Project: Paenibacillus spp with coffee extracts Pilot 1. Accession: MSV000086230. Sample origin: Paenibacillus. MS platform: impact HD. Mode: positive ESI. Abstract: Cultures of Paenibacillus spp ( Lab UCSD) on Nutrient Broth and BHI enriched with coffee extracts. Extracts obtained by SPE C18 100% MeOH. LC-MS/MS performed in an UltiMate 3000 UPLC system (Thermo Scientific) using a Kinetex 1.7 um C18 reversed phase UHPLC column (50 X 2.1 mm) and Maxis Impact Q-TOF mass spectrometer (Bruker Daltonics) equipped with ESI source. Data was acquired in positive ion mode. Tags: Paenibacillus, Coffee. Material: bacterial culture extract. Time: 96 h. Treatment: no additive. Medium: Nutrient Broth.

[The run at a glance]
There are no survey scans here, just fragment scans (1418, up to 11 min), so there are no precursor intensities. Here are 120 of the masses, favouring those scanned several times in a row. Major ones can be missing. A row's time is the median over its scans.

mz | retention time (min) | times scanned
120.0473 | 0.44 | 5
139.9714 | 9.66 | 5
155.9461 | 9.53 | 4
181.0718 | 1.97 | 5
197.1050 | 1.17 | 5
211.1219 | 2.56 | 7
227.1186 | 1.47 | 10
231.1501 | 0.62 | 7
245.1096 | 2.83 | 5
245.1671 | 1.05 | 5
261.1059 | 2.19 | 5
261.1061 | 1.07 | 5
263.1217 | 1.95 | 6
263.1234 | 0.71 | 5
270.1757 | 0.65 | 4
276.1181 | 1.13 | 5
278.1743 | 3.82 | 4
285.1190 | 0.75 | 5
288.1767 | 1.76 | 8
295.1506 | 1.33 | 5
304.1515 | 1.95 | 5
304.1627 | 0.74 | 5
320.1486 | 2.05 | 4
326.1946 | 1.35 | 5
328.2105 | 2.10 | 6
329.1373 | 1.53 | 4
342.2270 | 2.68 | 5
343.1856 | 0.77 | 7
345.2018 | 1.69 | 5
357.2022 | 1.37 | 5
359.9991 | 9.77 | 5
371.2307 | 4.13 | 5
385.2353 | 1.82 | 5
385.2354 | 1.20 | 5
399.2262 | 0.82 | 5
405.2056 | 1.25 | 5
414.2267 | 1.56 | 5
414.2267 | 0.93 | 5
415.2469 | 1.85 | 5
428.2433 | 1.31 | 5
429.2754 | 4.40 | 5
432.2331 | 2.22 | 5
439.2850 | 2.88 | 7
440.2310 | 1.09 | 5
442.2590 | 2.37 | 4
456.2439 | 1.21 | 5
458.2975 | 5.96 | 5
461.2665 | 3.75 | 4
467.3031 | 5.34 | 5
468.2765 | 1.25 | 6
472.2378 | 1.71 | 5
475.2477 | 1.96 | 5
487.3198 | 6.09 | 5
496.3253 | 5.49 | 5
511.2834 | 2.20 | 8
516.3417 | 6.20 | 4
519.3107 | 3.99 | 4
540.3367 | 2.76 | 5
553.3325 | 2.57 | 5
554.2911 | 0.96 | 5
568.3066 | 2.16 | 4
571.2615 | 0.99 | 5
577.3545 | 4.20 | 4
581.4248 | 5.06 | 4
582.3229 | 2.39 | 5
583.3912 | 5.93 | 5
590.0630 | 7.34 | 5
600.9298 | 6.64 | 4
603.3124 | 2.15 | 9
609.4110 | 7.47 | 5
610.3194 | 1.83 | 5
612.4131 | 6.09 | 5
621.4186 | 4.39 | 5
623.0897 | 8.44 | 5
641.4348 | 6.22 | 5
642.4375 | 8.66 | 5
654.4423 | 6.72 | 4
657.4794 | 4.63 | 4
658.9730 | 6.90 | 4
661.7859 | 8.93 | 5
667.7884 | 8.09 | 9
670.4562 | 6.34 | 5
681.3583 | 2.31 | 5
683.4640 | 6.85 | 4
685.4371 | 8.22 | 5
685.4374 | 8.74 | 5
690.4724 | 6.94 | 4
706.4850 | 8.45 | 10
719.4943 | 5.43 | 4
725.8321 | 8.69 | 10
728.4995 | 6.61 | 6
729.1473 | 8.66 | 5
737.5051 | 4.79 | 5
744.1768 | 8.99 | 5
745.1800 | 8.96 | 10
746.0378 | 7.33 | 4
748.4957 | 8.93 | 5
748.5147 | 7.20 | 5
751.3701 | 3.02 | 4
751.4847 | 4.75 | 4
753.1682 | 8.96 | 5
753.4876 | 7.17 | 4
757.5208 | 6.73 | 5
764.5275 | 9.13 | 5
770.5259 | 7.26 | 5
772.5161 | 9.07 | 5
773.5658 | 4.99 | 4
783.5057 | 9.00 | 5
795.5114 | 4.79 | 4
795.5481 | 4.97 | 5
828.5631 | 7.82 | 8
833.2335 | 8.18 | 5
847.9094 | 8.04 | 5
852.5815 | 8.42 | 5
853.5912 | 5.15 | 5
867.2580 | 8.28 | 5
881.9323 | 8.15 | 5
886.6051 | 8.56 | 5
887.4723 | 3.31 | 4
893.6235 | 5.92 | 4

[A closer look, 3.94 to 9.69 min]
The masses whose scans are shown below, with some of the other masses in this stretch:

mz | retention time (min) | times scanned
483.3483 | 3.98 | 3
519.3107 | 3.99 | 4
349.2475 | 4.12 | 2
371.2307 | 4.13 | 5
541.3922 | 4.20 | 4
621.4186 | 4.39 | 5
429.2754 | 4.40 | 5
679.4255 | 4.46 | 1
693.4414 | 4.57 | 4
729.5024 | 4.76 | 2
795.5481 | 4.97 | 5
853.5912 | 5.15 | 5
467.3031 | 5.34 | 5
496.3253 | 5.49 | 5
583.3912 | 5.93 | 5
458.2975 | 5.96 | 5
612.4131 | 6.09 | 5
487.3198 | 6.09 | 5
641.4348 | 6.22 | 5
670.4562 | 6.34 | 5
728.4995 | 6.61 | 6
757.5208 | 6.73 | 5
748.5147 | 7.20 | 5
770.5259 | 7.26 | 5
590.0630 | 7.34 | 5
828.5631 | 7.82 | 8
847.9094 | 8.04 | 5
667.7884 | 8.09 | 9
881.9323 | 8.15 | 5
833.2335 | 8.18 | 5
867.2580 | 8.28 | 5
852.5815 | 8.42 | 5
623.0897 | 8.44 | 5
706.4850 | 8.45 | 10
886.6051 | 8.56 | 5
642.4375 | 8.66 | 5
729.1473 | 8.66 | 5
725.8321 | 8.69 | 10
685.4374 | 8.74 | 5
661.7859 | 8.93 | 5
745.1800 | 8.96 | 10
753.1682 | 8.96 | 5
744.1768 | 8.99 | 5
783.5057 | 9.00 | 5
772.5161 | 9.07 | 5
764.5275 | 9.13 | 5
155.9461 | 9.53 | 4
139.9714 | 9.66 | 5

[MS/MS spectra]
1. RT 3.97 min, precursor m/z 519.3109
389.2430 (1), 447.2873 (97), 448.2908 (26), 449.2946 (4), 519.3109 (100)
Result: Ion C31H44NaO5+, likely [M+Na]+ of C31H44O5; structure open. This scan alone may not settle the call. (p = 0.73)

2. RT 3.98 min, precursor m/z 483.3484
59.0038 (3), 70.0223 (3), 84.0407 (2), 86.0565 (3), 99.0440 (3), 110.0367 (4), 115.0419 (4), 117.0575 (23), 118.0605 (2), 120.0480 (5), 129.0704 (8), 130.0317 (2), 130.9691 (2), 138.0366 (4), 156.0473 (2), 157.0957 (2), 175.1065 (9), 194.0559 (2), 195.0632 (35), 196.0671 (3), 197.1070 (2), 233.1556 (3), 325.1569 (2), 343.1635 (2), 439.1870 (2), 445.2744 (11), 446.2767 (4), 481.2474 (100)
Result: Best ion formula, uncertain: C31H47O4+. This scan alone may not settle the call. Much of the strong signal is not assigned to this ion.

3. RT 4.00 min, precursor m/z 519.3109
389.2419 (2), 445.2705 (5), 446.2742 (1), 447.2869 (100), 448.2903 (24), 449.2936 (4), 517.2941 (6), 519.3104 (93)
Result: Ion C31H44NaO5+, likely [M+Na]+ of C31H44O5; structure open. This scan alone may not settle the call. (p = 0.74).
Peaks:
  m/z 445.2705 C28H38NaO3+ loss of C3H6O2
  m/z 447.2869 C28H40NaO3+ loss of C3H4O2
  m/z 519.3104 precursor

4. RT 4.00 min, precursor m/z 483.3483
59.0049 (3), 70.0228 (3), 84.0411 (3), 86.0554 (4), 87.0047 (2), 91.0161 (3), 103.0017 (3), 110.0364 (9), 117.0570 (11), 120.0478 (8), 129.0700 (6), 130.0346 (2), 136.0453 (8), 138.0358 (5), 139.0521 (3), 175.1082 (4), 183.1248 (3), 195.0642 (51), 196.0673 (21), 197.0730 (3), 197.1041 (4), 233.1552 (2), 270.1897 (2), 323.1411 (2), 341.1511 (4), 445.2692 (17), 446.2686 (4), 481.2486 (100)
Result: Best ion formula, uncertain: C31H47O4+. This scan alone may not settle the call. Much of the strong signal is not assigned to this ion.

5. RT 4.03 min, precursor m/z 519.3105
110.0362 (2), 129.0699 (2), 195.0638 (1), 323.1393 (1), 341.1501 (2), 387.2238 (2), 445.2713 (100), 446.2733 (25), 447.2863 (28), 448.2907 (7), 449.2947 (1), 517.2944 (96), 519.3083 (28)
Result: Ion C31H44NaO5+, likely [M+Na]+ of C31H44O5; structure open. (p = 0.80). Likely class: Prenol lipids.
Peaks:
  m/z 445.2713 C28H38NaO3+ loss of C3H6O2
  m/z 447.2863 C28H40NaO3+ loss of C3H4O2
  m/z 519.3083 precursor

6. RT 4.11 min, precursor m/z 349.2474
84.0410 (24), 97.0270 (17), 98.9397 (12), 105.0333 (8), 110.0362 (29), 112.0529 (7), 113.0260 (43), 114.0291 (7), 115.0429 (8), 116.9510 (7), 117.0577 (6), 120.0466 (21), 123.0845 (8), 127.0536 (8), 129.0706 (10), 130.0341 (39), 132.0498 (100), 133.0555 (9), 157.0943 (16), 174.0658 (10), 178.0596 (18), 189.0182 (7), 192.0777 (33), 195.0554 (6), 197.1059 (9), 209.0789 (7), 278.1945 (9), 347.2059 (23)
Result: Low-mass fragments fit 129.0706 C10H9+, 127.0536 C10H7+. Formula: undetermined. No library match.

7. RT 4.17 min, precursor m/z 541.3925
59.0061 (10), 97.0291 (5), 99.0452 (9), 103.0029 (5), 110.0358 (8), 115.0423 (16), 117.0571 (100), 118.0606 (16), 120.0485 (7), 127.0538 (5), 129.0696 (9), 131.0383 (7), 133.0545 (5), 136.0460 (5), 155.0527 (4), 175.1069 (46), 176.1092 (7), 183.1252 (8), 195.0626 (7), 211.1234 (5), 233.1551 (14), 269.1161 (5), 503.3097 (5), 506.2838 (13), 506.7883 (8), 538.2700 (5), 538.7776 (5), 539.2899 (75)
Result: Low-mass fragments fit 129.0696 C10H9+, 127.0538 C10H7+, 97.0291 C5H5O2+. Formula: undetermined. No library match.

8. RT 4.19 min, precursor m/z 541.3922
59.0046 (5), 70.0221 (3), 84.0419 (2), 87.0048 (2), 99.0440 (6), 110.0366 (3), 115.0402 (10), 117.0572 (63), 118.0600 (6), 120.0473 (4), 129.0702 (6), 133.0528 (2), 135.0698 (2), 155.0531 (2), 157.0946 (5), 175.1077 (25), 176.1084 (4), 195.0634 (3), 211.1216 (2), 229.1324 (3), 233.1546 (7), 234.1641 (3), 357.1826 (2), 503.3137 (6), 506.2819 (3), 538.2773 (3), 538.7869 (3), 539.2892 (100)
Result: Low-mass fragments fit 129.0702 C10H9+, 99.0440 C5H7O2+. Formula: undetermined. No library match.

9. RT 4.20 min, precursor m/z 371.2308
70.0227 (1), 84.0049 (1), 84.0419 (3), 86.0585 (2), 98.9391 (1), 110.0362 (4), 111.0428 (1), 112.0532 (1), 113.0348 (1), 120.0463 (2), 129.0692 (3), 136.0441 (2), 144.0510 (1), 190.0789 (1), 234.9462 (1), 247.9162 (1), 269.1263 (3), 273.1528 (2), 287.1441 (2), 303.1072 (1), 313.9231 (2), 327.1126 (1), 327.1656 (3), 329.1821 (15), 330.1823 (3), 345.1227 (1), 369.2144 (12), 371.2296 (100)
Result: Best ion formula, uncertain: C20H32N2NaO3+.

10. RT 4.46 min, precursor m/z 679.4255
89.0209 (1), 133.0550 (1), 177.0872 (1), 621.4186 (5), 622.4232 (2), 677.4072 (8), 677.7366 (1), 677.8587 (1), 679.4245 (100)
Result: Best ion formula, uncertain: C32H64NaO13+.

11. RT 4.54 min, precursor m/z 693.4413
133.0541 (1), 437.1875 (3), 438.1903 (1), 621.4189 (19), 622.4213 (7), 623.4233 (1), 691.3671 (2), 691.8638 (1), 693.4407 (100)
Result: Likely CCCCCCCCCCOCCOCCOCCOCCOCCOCCOCCOCCOCCOCCOCCC(=O)O or a close isomer (C33H66O13, [M+Na]+). (p = 0.70)

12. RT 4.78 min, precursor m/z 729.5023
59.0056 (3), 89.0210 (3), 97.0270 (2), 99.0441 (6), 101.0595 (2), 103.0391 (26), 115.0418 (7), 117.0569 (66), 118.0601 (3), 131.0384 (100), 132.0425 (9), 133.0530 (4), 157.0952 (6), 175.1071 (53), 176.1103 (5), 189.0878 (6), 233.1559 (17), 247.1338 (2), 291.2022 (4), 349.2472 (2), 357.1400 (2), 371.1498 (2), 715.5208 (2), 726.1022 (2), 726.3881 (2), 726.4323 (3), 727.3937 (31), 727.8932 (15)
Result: Low-mass fragments fit 103.0391 C4H7O3+, 99.0441 C5H7O2+. Formula: undetermined. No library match.

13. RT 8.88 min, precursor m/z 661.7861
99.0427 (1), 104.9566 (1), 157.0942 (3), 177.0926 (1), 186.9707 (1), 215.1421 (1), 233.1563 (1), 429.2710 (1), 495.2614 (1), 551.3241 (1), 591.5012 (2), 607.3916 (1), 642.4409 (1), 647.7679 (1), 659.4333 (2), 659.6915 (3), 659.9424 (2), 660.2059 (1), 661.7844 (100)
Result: Likely inorganic or metal-containing ion. This scan alone may not settle the call. (p = 0.78)

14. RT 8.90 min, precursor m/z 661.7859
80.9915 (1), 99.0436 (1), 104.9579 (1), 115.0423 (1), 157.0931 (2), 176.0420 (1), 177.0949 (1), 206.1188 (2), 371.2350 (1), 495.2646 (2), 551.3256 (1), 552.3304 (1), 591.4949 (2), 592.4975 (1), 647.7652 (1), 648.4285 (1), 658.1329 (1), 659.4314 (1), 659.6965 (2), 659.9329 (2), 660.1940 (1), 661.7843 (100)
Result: Likely inorganic or metal-containing ion. This scan alone may not settle the call. (p = 0.78)

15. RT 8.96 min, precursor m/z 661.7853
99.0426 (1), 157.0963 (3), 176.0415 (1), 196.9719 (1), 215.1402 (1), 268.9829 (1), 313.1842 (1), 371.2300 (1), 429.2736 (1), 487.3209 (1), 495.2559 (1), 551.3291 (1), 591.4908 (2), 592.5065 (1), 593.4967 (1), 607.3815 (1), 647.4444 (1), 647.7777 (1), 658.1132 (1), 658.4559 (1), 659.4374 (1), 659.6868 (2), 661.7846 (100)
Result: Likely inorganic or metal-containing ion. This scan alone may not settle the call. (p = 0.78)

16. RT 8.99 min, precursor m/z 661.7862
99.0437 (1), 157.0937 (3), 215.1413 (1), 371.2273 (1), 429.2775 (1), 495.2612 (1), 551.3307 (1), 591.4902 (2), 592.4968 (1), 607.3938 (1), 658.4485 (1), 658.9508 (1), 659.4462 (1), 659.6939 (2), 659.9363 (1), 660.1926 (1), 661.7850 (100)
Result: Likely inorganic or metal-containing ion. This scan alone may not settle the call. (p = 0.78)

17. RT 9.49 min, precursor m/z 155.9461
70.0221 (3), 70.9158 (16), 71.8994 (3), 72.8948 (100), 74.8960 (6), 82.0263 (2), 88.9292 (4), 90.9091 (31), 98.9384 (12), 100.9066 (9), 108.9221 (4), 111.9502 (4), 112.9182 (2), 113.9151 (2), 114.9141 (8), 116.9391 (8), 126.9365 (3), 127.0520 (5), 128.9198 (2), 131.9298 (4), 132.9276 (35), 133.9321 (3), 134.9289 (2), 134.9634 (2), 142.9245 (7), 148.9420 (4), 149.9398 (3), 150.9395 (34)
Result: Likely inorganic or metal-containing ion. (p = 0.80)

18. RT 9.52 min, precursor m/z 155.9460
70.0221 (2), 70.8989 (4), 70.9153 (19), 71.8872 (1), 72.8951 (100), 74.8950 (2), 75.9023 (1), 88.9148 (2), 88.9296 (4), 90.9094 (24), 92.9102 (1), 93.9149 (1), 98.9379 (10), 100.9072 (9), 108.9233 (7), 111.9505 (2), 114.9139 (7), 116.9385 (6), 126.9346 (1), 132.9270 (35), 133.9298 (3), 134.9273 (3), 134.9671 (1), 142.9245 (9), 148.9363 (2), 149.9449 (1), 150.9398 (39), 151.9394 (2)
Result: Likely inorganic or metal-containing ion. (p = 0.80)

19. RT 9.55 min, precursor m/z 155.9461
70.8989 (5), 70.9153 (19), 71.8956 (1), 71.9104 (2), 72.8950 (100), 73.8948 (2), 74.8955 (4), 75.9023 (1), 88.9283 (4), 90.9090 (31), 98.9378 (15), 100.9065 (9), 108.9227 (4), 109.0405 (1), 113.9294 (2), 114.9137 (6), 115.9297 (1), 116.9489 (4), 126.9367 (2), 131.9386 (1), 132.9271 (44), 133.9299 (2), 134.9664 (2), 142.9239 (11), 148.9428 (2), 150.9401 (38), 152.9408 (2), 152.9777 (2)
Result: Likely inorganic or metal-containing ion. (p = 0.80)

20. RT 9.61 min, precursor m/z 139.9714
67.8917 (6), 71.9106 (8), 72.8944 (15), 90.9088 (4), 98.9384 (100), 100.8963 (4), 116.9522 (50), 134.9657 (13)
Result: Likely inorganic or metal-containing ion. (p = 0.80)

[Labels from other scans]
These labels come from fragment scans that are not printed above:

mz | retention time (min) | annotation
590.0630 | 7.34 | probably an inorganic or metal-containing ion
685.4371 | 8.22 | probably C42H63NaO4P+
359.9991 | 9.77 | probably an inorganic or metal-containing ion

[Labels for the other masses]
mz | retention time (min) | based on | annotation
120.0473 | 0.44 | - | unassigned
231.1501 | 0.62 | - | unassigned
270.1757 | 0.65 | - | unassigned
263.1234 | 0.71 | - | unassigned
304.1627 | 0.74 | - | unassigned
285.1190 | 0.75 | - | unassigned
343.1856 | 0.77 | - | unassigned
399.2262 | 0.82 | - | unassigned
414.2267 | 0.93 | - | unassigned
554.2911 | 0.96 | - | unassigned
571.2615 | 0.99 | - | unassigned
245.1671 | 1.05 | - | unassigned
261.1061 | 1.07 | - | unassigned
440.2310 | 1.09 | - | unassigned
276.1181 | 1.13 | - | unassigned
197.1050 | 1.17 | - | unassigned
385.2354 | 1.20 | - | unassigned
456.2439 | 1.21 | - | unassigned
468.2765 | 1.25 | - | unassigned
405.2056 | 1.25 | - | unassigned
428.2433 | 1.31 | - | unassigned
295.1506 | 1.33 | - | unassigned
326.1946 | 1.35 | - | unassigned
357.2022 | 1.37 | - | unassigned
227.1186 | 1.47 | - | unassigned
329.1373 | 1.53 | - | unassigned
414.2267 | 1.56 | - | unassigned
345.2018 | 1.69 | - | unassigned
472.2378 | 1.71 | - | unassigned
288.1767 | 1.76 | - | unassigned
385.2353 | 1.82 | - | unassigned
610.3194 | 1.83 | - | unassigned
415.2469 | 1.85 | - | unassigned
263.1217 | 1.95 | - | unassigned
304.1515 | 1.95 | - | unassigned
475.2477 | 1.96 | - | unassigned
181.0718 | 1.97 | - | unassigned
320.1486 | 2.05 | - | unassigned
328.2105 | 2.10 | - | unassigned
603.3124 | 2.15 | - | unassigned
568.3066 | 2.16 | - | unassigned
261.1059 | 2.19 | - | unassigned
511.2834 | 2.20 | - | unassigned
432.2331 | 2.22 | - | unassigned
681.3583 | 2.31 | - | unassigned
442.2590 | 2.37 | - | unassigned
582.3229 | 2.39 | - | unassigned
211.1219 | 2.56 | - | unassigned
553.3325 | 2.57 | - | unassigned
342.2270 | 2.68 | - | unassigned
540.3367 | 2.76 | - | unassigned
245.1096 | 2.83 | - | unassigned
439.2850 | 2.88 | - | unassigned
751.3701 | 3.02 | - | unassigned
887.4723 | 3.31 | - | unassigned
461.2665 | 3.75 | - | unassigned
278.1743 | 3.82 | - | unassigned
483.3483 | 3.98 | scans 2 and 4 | tentatively C31H47O4+ (the spectrum may be mixed)
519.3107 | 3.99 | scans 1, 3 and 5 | probably C31H44O5 [M+Na]+
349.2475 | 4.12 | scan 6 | unassigned
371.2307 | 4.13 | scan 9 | tentatively C20H32N2NaO3+
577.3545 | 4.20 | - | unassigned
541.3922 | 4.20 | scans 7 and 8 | unassigned
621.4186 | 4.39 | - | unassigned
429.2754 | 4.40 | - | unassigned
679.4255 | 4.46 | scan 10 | tentatively C32H64NaO13+
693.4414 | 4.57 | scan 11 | likely CCCCCCCCCCOCCOCCOCCOCCOCCOCCOCCOCCOCCOCCOCCC(=O)O or an isomer, C33H66O13 [M+Na]+, usually a lab contaminant
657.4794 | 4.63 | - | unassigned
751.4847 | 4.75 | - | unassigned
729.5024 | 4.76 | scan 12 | unassigned
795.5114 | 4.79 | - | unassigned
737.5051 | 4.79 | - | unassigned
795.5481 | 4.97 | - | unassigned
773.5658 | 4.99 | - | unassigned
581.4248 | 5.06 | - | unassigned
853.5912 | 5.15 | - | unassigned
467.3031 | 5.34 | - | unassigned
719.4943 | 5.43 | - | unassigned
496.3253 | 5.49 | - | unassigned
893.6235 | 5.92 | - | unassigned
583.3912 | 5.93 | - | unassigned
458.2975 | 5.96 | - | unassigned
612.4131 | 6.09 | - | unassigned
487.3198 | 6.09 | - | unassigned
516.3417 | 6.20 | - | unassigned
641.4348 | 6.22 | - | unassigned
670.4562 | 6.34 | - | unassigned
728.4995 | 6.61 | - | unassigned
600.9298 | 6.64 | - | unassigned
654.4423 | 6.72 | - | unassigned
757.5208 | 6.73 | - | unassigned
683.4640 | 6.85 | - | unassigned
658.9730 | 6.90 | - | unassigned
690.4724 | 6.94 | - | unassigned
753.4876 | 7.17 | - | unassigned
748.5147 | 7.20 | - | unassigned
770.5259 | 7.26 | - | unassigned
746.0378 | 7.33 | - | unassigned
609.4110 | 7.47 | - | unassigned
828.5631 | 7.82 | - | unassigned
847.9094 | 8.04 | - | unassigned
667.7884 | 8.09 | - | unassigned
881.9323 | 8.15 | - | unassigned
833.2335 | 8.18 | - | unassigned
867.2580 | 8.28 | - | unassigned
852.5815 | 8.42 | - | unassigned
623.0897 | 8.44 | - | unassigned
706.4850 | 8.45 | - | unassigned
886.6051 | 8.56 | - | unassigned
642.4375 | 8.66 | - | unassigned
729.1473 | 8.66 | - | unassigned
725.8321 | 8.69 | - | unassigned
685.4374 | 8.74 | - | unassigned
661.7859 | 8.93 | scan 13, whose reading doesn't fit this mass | unassigned
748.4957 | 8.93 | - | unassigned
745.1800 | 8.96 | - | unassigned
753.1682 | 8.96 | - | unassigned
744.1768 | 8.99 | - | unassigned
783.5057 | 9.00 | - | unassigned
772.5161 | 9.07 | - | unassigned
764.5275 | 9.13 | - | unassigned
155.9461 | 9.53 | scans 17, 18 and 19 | probably an inorganic or metal-containing ion
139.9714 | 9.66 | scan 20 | probably an inorganic or metal-containing ion